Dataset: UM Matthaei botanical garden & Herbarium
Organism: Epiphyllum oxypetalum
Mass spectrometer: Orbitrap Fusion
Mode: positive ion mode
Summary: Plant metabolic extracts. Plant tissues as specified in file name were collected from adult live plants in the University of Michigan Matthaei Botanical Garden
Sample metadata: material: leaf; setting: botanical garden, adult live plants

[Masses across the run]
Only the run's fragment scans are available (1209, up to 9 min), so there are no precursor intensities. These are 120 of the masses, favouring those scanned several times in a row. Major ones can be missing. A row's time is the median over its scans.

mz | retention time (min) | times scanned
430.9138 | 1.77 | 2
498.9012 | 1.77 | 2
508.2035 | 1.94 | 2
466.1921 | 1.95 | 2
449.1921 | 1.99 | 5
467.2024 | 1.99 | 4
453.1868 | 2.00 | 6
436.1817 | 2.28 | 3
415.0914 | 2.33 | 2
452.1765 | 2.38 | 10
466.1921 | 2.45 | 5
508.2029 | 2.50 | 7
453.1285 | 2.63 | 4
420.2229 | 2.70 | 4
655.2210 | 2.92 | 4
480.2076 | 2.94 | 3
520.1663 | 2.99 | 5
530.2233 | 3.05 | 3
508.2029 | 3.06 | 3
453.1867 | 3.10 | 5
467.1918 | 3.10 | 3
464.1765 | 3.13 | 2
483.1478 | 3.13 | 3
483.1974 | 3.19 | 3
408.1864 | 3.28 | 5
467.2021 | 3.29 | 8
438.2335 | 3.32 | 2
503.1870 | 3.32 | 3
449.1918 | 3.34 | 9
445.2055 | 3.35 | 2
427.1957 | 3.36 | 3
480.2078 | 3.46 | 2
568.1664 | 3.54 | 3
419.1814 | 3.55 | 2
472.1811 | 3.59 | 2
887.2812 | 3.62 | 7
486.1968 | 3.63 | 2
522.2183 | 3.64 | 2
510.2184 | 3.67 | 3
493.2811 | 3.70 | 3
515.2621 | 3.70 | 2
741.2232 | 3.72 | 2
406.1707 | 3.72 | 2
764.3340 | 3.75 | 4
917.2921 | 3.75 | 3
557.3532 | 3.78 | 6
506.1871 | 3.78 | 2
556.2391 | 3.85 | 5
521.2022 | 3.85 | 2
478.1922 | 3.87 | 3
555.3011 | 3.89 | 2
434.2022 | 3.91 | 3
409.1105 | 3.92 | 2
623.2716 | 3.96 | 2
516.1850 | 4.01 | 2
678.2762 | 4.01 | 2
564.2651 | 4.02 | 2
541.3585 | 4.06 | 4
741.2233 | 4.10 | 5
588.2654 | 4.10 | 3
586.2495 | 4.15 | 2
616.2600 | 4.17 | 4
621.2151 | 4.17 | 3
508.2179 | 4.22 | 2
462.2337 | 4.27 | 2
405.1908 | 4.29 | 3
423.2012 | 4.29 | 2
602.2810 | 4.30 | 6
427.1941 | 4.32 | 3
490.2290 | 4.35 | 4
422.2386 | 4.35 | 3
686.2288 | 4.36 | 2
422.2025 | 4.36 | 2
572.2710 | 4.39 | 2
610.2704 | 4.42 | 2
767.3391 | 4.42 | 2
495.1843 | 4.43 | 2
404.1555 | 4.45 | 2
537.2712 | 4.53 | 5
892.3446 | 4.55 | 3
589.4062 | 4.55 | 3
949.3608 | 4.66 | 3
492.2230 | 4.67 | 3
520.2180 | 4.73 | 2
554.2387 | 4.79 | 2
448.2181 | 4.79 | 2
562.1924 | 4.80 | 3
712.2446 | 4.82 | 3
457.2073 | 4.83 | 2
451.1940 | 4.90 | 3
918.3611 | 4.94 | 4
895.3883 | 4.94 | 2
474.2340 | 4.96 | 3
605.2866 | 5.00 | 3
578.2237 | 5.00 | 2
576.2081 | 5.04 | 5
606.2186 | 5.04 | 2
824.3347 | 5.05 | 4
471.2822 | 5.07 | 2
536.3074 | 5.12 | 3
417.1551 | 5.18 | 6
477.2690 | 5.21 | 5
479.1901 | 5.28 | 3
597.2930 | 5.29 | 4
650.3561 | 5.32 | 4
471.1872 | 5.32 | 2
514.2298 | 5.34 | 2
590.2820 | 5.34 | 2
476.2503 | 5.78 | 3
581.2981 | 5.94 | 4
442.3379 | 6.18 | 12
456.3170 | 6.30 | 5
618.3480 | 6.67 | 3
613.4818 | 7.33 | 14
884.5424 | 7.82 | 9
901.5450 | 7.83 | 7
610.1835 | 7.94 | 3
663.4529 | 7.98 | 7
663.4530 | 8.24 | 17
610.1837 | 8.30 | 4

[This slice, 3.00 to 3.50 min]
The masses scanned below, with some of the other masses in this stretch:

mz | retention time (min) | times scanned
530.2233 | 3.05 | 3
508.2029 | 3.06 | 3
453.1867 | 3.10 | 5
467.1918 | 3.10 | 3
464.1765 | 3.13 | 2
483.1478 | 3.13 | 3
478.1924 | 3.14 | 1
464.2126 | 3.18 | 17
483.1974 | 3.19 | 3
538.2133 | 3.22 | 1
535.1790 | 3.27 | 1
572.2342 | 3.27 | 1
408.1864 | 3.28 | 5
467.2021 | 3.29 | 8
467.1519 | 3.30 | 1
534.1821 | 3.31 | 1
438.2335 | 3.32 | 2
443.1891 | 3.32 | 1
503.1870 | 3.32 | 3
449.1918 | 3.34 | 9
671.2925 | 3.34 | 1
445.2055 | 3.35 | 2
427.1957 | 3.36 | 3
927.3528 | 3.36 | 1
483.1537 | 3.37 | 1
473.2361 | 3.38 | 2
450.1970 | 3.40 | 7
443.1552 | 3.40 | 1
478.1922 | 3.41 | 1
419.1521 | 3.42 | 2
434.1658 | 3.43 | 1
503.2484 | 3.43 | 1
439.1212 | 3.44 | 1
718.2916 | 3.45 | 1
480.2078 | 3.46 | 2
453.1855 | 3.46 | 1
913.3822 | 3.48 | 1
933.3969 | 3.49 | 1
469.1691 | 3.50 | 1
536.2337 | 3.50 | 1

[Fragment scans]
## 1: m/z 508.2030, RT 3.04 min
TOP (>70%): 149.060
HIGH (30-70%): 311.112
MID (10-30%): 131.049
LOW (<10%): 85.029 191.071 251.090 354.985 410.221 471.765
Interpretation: Assigned product ions: 311.112 C15H19O7+, 191.071 C11H11O3+, 149.060 C9H9O2+, 131.049 C9H7O+. Best ion formula, uncertain: C21H34NO13+.

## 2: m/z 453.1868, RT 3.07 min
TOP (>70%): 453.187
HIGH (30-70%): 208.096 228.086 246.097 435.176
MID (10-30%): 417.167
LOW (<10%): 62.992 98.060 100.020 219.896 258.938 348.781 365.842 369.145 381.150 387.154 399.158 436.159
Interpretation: Assigned ions: 435.176 C21H27N2O8+, 246.097 C10H16NO6+, 208.096 C11H14NO3+. Best ion formula, uncertain: C21H29N2O9+.

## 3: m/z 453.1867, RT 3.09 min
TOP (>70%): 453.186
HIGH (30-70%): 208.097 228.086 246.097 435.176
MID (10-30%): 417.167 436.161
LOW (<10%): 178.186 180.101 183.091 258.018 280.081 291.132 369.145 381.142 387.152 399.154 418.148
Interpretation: Assigned ions: 436.161 C21H26NO9+, 435.176 C21H27N2O8+, 417.167 C21H25N2O7+, 246.097 C10H16NO6+, 228.086 C10H14NO5+, 208.097 C11H14NO3+. Best ion formula, uncertain: C21H29N2O9+.

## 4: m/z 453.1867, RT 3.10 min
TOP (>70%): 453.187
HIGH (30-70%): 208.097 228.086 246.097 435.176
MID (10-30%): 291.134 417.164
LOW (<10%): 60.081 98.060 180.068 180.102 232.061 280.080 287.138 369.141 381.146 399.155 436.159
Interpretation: Best ion formula, uncertain: C21H29N2O9+.

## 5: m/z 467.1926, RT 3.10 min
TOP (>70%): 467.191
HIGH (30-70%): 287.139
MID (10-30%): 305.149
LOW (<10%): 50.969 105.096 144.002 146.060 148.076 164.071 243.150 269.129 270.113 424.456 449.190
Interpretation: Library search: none. Candidate ion formulas, none certain: C24H27N4O6+, score 0.52. Top candidate: [M+H]+ of C24H26N4O6. If C24H27N4O6+: fragments: 305.149 C16H21N2O4+, 287.139 C16H19N2O3+, 270.113 C16H16NO3+, 269.129 C16H17N2O2+, 243.150 C15H19N2O+, 146.060 C9H8NO+.

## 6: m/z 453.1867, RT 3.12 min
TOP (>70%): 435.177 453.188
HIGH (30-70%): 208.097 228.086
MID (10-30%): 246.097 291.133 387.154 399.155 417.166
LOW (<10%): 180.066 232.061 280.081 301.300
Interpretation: Peaks explained: 435.177 C21H27N2O8+, 246.097 C10H16NO6+, 228.086 C10H14NO5+, 208.097 C11H14NO3+. Best ion formula, uncertain: C21H29N2O9+.

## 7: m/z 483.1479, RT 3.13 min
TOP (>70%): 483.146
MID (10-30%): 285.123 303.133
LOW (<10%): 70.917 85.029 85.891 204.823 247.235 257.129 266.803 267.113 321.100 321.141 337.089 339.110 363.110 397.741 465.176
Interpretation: Composition C20H28NaO12+; not identified further. This ion alone may not settle the call.

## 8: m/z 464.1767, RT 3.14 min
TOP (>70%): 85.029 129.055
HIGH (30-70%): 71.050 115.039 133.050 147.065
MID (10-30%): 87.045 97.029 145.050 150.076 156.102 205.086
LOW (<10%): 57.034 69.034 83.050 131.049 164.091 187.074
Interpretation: Composition C19H30NO12+; not identified further. Likely class: Organooxygen compounds.

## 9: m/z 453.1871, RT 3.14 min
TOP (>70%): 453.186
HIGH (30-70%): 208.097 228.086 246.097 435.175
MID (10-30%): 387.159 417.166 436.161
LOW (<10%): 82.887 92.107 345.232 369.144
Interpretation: Peaks explained: 436.161 C21H26NO9+, 435.175 C21H27N2O8+, 417.166 C21H25N2O7+, 246.097 C10H16NO6+, 228.086 C10H14NO5+, 208.097 C11H14NO3+. Best ion formula, uncertain: C21H29N2O9+.

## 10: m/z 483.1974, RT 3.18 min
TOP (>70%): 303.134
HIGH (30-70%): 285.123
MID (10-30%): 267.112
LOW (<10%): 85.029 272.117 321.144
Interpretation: Assigned product ions: 321.144 C16H21N2O5+, 303.134 C16H19N2O4+, 285.123 C16H17N2O3+. C22H31N2O10+; most likely C22H30N2O10 as [M+H]+. No structure assigned.

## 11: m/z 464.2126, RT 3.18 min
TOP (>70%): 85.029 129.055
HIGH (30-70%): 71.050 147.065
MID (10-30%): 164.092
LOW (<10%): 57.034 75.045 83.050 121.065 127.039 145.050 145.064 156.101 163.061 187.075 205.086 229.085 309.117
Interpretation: Fragment formulas: 187.075 C12H11O2+, 164.092 C6H14NO4+, 147.065 C6H11O4+, 129.055 C6H9O3+, 85.029 C4H5O2+, 71.050 C4H7O+. Composition C20H34NO11+; not identified further. Likely class: Organooxygen compounds.

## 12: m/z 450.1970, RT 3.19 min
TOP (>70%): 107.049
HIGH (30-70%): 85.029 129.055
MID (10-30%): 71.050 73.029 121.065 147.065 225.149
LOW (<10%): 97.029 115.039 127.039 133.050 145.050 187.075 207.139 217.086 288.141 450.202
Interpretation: Fragments: 107.049 C7H7O+, 85.029 C4H5O2+. C19H32NO11+; most likely C19H28O11 as [M+NH4]+. No structure assigned.

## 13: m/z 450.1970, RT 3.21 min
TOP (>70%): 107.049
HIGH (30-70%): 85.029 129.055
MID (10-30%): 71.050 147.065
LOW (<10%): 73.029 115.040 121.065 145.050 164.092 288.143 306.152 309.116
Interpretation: Fragment formulas: 147.065 C6H11O4+, 145.050 C6H9O4+, 129.055 C6H9O3+, 107.049 C7H7O+, 85.029 C4H5O2+, 71.050 C4H7O+. C19H32NO11+; most likely C19H28O11 as [M+NH4]+. No structure assigned. Likely class: Organooxygen compounds.

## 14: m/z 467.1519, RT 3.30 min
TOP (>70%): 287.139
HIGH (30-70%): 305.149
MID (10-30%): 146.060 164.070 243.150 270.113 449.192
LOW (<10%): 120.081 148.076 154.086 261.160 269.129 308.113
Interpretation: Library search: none. Candidate ion formulas, none certain: C17H27N2O13+, score 0.29.

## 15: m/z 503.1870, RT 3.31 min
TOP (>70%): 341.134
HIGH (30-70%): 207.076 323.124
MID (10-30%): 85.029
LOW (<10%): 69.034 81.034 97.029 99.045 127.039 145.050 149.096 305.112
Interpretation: C21H31N2O12+; most likely C21H30N2O12 as [M+H]+. No structure assigned.

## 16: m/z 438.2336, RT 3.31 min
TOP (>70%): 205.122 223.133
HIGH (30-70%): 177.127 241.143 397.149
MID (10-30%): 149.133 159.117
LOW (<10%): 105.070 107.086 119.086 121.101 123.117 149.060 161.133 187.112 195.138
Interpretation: Fragment formulas: 223.133 C13H19O3+, 205.122 C13H17O2+. C19H36NO10+; most likely C19H32O10 as [M+NH4]+. No structure assigned.

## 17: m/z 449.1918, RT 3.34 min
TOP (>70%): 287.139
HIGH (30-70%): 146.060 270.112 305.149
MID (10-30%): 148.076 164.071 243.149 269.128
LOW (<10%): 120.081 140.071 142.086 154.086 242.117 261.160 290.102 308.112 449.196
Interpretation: Fragment formulas: 305.149 C16H21N2O4+, 287.139 C16H19N2O3+, 270.112 C16H16NO3+, 146.060 C9H8NO+. Best ion formula, uncertain: C22H29N2O8+.

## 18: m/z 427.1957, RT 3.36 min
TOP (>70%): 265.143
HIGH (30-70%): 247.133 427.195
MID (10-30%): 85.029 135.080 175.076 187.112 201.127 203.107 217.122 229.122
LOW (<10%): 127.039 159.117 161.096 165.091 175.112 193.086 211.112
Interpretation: Fragments: 265.143 C15H21O4+, 247.133 C15H19O3+, 203.107 C13H15O2+. C21H31O9+; most likely C21H30O9 as [M+H]+. No structure assigned.

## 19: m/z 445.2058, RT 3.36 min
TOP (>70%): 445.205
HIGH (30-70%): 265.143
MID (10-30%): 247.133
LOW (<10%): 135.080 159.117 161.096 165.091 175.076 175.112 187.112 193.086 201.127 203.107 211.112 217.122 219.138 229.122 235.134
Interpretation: Peaks explained: 265.143 C15H21O4+, 247.133 C15H19O3+, 229.122 C15H17O2+, 217.122 C14H17O2+. C21H32O10, [M+H]+: CC12CC(OC3OC(CO)C(O)C(O)C3O)CC(C)(CO1)C2(O)C=CC(C)=CC(=O)O or an isomer (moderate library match).

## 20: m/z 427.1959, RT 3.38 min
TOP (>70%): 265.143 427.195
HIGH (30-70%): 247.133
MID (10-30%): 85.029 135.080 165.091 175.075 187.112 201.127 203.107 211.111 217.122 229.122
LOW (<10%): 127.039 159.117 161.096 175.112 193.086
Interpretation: Appears at about the same time as scan 19, and the two masses fit one molecule, C21H32O10, as [M+H]+ there and [M+H-H2O]+ here. That would make the ion C21H31O9+.

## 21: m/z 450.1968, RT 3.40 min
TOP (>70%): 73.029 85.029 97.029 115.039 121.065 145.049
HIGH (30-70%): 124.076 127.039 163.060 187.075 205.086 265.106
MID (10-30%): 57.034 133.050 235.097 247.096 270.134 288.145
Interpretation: Peaks explained: 145.049 C6H9O4+, 121.065 C8H9O+. Composition C19H32NO11+; not identified further. Likely class: Organooxygen compounds.

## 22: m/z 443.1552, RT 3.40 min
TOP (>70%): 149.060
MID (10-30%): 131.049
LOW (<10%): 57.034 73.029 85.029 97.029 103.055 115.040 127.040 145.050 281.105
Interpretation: Fragments: 149.060 C9H9O2+, 131.049 C9H7O+, 115.040 C5H7O3+, 85.029 C4H5O2+, 73.029 C3H5O2+. Composition C20H27O11+; not identified further.
Ranked candidates: OCC=Cc1ccc(OC2OC(COC3OCC(O)C(O)C3O)C(O)C(O)C2O)c(O)c1 as [M+H-H2O]+ (in silico) (0.05); 1-O-E-Cinnamoyl-(6-arabinosylglucose), O=C(C=Cc1ccccc1)OC1OC(COC2OC(CO)C(O)C2O)C(O)C(O)C1O as [M+H]+ (0.05); something else (0.90)

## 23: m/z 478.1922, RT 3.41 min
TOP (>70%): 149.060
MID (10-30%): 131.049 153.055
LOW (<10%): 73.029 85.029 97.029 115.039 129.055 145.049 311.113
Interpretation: Fragment formulas: 153.055 C8H9O3+, 149.060 C9H9O2+, 131.049 C9H7O+, 115.039 C5H7O3+, 85.029 C4H5O2+, 73.029 C3H5O2+. C20H32NO12+; most likely C20H28O12 as [M+NH4]+. No structure assigned.

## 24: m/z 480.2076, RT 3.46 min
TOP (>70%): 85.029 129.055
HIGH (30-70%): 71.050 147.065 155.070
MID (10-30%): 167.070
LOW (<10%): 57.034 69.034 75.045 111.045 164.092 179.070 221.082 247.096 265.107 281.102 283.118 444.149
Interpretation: Fragment formulas: 155.070 C8H11O3+, 129.055 C6H9O3+, 85.029 C4H5O2+, 71.050 C4H7O+. C20H34NO12+; most likely C20H30O12 as [M+NH4]+. No structure assigned. Likely class: Organooxygen compounds.
Ranked candidates for C20H30O12 [M+NH4]+: COc1ccc(OC2OC(COC3OC(C)C(O)C(O)C3O)C(O)C(O)C2O)cc1OC (0.11); COc1ccc(OC2OC(CO)C(O)C(O)C2OC2OC(C)C(O)C(O)C2O)cc1OC (in silico) (0.07); COc1ccc(OC2OC(COC3OC(C)C(O)C(O)C3O)C(O)C(O)C2O)c(OC)c1 (in silico) (0.03); something else (0.79)

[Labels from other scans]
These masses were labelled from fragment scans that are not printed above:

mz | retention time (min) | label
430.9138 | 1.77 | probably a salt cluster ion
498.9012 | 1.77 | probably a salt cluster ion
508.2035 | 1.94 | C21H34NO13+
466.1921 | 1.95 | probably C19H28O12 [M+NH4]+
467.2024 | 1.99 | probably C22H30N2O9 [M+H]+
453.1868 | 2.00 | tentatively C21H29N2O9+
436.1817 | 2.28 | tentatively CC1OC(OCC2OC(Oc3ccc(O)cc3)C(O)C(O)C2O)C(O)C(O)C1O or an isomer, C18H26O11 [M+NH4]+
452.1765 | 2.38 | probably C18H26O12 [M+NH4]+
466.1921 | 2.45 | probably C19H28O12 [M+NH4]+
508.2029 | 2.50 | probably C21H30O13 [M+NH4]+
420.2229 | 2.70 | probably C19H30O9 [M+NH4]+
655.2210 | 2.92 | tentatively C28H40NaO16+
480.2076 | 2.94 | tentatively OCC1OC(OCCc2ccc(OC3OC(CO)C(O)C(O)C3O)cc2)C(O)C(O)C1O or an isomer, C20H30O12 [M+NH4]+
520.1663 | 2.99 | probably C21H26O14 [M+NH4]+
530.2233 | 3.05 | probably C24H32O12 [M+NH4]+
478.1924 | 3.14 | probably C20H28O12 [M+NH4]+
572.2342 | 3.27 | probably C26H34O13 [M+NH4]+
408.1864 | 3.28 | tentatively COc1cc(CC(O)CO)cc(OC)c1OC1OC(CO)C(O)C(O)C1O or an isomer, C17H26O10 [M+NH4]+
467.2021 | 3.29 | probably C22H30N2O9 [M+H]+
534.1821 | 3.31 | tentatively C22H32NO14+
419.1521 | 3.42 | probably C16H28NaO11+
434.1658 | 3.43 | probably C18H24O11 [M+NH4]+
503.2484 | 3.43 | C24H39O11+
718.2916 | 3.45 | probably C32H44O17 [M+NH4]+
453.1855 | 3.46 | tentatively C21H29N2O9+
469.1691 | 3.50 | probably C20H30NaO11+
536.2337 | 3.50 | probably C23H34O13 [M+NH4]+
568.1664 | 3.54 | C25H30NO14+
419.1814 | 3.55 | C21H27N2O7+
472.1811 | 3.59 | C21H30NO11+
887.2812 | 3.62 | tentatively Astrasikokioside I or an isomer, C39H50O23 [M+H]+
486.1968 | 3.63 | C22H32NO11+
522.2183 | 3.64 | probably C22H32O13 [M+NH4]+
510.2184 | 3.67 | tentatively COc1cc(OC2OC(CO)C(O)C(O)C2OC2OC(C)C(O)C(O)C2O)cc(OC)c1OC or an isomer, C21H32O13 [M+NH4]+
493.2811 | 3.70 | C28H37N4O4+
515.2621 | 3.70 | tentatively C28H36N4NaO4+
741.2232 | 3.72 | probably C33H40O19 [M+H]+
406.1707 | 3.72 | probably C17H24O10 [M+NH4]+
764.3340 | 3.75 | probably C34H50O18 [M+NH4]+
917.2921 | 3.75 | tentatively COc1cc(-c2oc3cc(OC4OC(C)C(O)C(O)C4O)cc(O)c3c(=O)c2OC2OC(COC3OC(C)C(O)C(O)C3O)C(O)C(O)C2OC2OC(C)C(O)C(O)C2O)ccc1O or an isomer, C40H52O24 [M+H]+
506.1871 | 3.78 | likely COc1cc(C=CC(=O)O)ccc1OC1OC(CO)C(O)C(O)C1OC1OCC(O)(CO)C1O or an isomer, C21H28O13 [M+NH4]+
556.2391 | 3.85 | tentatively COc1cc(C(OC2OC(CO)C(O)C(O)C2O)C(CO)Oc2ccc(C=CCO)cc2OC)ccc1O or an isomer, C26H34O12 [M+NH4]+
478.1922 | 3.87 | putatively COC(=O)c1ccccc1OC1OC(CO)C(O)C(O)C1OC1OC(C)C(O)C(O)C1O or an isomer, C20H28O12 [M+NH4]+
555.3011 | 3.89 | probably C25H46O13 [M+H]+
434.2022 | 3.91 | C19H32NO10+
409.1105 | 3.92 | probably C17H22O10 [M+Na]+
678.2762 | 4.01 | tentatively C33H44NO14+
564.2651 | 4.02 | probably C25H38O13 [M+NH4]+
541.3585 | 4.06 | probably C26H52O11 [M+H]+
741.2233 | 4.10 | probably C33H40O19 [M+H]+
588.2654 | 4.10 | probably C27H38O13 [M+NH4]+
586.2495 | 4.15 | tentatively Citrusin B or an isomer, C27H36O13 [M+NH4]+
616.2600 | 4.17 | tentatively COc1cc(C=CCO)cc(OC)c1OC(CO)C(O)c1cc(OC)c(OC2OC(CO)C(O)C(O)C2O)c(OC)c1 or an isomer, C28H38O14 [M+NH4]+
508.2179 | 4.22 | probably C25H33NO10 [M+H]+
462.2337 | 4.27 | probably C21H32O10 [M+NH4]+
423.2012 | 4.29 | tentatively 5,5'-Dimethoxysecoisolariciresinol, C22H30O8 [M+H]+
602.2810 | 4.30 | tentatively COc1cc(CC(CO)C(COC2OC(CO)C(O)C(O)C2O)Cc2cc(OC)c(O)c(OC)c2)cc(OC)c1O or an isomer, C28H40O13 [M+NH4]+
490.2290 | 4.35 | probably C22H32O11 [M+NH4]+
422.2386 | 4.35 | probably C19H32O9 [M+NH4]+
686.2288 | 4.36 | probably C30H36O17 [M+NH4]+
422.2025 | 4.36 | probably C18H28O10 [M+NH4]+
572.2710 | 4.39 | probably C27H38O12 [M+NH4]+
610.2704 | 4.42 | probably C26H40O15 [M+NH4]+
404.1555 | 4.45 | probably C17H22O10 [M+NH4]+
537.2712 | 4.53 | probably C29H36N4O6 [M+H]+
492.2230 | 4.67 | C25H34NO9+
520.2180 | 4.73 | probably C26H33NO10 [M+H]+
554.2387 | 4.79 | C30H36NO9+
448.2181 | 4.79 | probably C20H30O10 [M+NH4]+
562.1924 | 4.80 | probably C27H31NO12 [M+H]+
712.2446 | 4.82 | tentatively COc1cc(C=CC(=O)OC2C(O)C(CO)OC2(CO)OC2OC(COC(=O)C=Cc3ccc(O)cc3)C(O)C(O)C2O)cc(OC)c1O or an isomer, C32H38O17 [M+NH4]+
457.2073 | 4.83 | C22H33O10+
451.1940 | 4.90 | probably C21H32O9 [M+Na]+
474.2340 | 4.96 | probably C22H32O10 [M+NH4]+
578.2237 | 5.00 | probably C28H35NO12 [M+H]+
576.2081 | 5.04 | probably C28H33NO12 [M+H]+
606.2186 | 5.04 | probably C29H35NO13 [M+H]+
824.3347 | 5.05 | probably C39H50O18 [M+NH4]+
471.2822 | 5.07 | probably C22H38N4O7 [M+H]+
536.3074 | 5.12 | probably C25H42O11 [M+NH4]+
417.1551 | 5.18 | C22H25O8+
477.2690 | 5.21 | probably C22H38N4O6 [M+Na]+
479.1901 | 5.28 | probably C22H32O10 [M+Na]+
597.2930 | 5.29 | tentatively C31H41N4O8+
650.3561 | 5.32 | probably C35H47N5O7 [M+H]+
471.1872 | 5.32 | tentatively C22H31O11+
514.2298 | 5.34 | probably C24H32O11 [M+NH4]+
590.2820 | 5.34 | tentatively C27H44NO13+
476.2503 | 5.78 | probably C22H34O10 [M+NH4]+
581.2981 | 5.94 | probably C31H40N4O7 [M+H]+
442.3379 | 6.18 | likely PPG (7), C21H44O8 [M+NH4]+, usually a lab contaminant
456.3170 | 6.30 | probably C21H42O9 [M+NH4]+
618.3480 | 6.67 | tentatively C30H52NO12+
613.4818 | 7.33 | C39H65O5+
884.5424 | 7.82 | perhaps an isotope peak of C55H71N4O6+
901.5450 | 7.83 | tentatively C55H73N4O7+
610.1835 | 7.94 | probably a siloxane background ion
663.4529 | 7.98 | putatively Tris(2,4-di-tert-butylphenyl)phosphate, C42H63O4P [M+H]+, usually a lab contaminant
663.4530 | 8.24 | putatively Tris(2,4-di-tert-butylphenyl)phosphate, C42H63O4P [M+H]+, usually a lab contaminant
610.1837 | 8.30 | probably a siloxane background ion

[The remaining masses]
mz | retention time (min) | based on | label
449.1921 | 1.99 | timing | probably [M+H-H2O]+ of the molecule that gives 467.2024 (C22H30N2O9)
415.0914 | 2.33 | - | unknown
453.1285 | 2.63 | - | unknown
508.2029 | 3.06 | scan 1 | tentatively C21H34NO13+
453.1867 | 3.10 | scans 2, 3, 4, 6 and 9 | tentatively C21H29N2O9+
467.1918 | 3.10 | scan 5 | unknown
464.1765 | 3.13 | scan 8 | C19H30NO12+
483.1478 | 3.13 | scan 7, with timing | probably [M+Na]+ of the molecule that gives 478.1924 (C20H28O12)
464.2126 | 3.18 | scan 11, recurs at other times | C20H34NO11+ (perhaps background, or a peak's tail)
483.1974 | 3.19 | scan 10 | probably C22H30N2O10 [M+H]+
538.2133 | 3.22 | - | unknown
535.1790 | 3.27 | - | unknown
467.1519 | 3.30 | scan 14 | unknown
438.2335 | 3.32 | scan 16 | probably C19H32O10 [M+NH4]+
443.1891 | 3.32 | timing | probably [M+Na]+ of the molecule that gives 438.2335 (C19H32O10)
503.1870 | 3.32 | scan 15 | probably C21H30N2O12 [M+H]+
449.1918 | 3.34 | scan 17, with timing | probably [M+H-H2O]+ of the molecule that gives 467.2021 (C22H30N2O9)
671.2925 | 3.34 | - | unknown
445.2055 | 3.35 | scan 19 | tentatively CC(C=CC1(O)C2(C)COC1(C)CC(OC1OC(CO)C(O)C(O)C1O)C2)=CC(=O)O or an isomer, C21H32O10 [M+H]+
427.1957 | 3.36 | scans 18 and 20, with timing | probably [M+H-H2O]+ of the molecule that gives 445.2055 (C21H32O10)
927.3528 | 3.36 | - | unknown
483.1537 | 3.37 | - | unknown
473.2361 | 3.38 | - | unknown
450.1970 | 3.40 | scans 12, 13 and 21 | probably C19H28O11 [M+NH4]+
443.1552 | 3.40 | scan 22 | C20H27O11+
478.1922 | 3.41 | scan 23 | probably C20H28O12 [M+NH4]+
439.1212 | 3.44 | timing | probably [M+Na]+ of the molecule that gives 434.1658 (C18H24O11)
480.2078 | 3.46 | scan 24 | probably C20H30O12 [M+NH4]+
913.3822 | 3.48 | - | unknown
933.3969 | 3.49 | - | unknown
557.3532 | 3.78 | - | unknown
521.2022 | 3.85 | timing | probably [M+H-H2O]+ of the molecule that gives 556.2391 (C26H34O12)
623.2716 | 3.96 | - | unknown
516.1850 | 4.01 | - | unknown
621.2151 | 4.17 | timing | probably [M+Na]+ of the molecule that gives 616.2600 (C28H38O14)
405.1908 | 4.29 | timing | probably [M+H-H2O]+ of the molecule that gives 423.2012 (tentatively 5,5'-Dimethoxysecoisolariciresinol)
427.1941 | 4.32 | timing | probably [M+Na]+ of the molecule that gives 422.2386 (C19H32O9)
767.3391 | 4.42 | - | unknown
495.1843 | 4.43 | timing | probably [M+Na]+ of the molecule that gives 490.2290 (C22H32O11)
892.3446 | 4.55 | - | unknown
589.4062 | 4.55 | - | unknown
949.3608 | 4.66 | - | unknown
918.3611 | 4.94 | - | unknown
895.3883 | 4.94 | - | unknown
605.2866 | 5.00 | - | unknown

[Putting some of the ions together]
- At 1.99 min, 2 masses probably come from one molecule, C22H30N2O9: 467.2024 [M+H]+ and 449.1921 [M+H-H2O]+.
- At 3.14 min, 2 masses probably come from one molecule, C20H28O12: 478.1924 [M+NH4]+ and 483.1478 [M+Na]+.
- At 3.29 min, 2 masses probably come from one molecule, C22H30N2O9: 467.2021 [M+H]+ and 449.1918 [M+H-H2O]+.
- At 3.32 min, 2 masses probably come from one molecule, C19H32O10: 438.2335 [M+NH4]+ and 443.1891 [M+Na]+.
- At 3.35 min, 2 masses probably come from one molecule, tentatively CC(C=CC1(O)C2(C)COC1(C)CC(OC1OC(CO)C(O)C(O)C1O)C2)=CC(=O)O or an isomer (C21H32O10): 445.2055 [M+H]+ and 427.1957 [M+H-H2O]+.
- At 3.43 min, 2 masses probably come from one molecule, C18H24O11: 434.1658 [M+NH4]+ and 439.1212 [M+Na]+.
- At 3.85 min, 2 masses probably come from one molecule, tentatively COc1cc(C(OC2OC(CO)C(O)C(O)C2O)C(CO)Oc2ccc(C=CCO)cc2OC)ccc1O or an isomer (C26H34O12): 556.2391 [M+NH4]+ and 521.2022 [M+H-H2O]+.
- At 4.17 min, 2 masses probably come from one molecule, tentatively COc1cc(C=CCO)cc(OC)c1OC(CO)C(O)c1cc(OC)c(OC2OC(CO)C(O)C(O)C2O)c(OC)c1 or an isomer (C28H38O14): 616.2600 [M+NH4]+ and 621.2151 [M+Na]+.
- At 4.29 min, 2 masses probably come from one molecule, tentatively 5,5'-Dimethoxysecoisolariciresinol (C22H30O8): 423.2012 [M+H]+ and 405.1908 [M+H-H2O]+.
- At 4.35 min, 2 masses probably come from one molecule, C22H32O11: 490.2290 [M+NH4]+ and 495.1843 [M+Na]+.
- At 4.35 min, 2 masses probably come from one molecule, C19H32O9: 422.2386 [M+NH4]+ and 427.1941 [M+Na]+.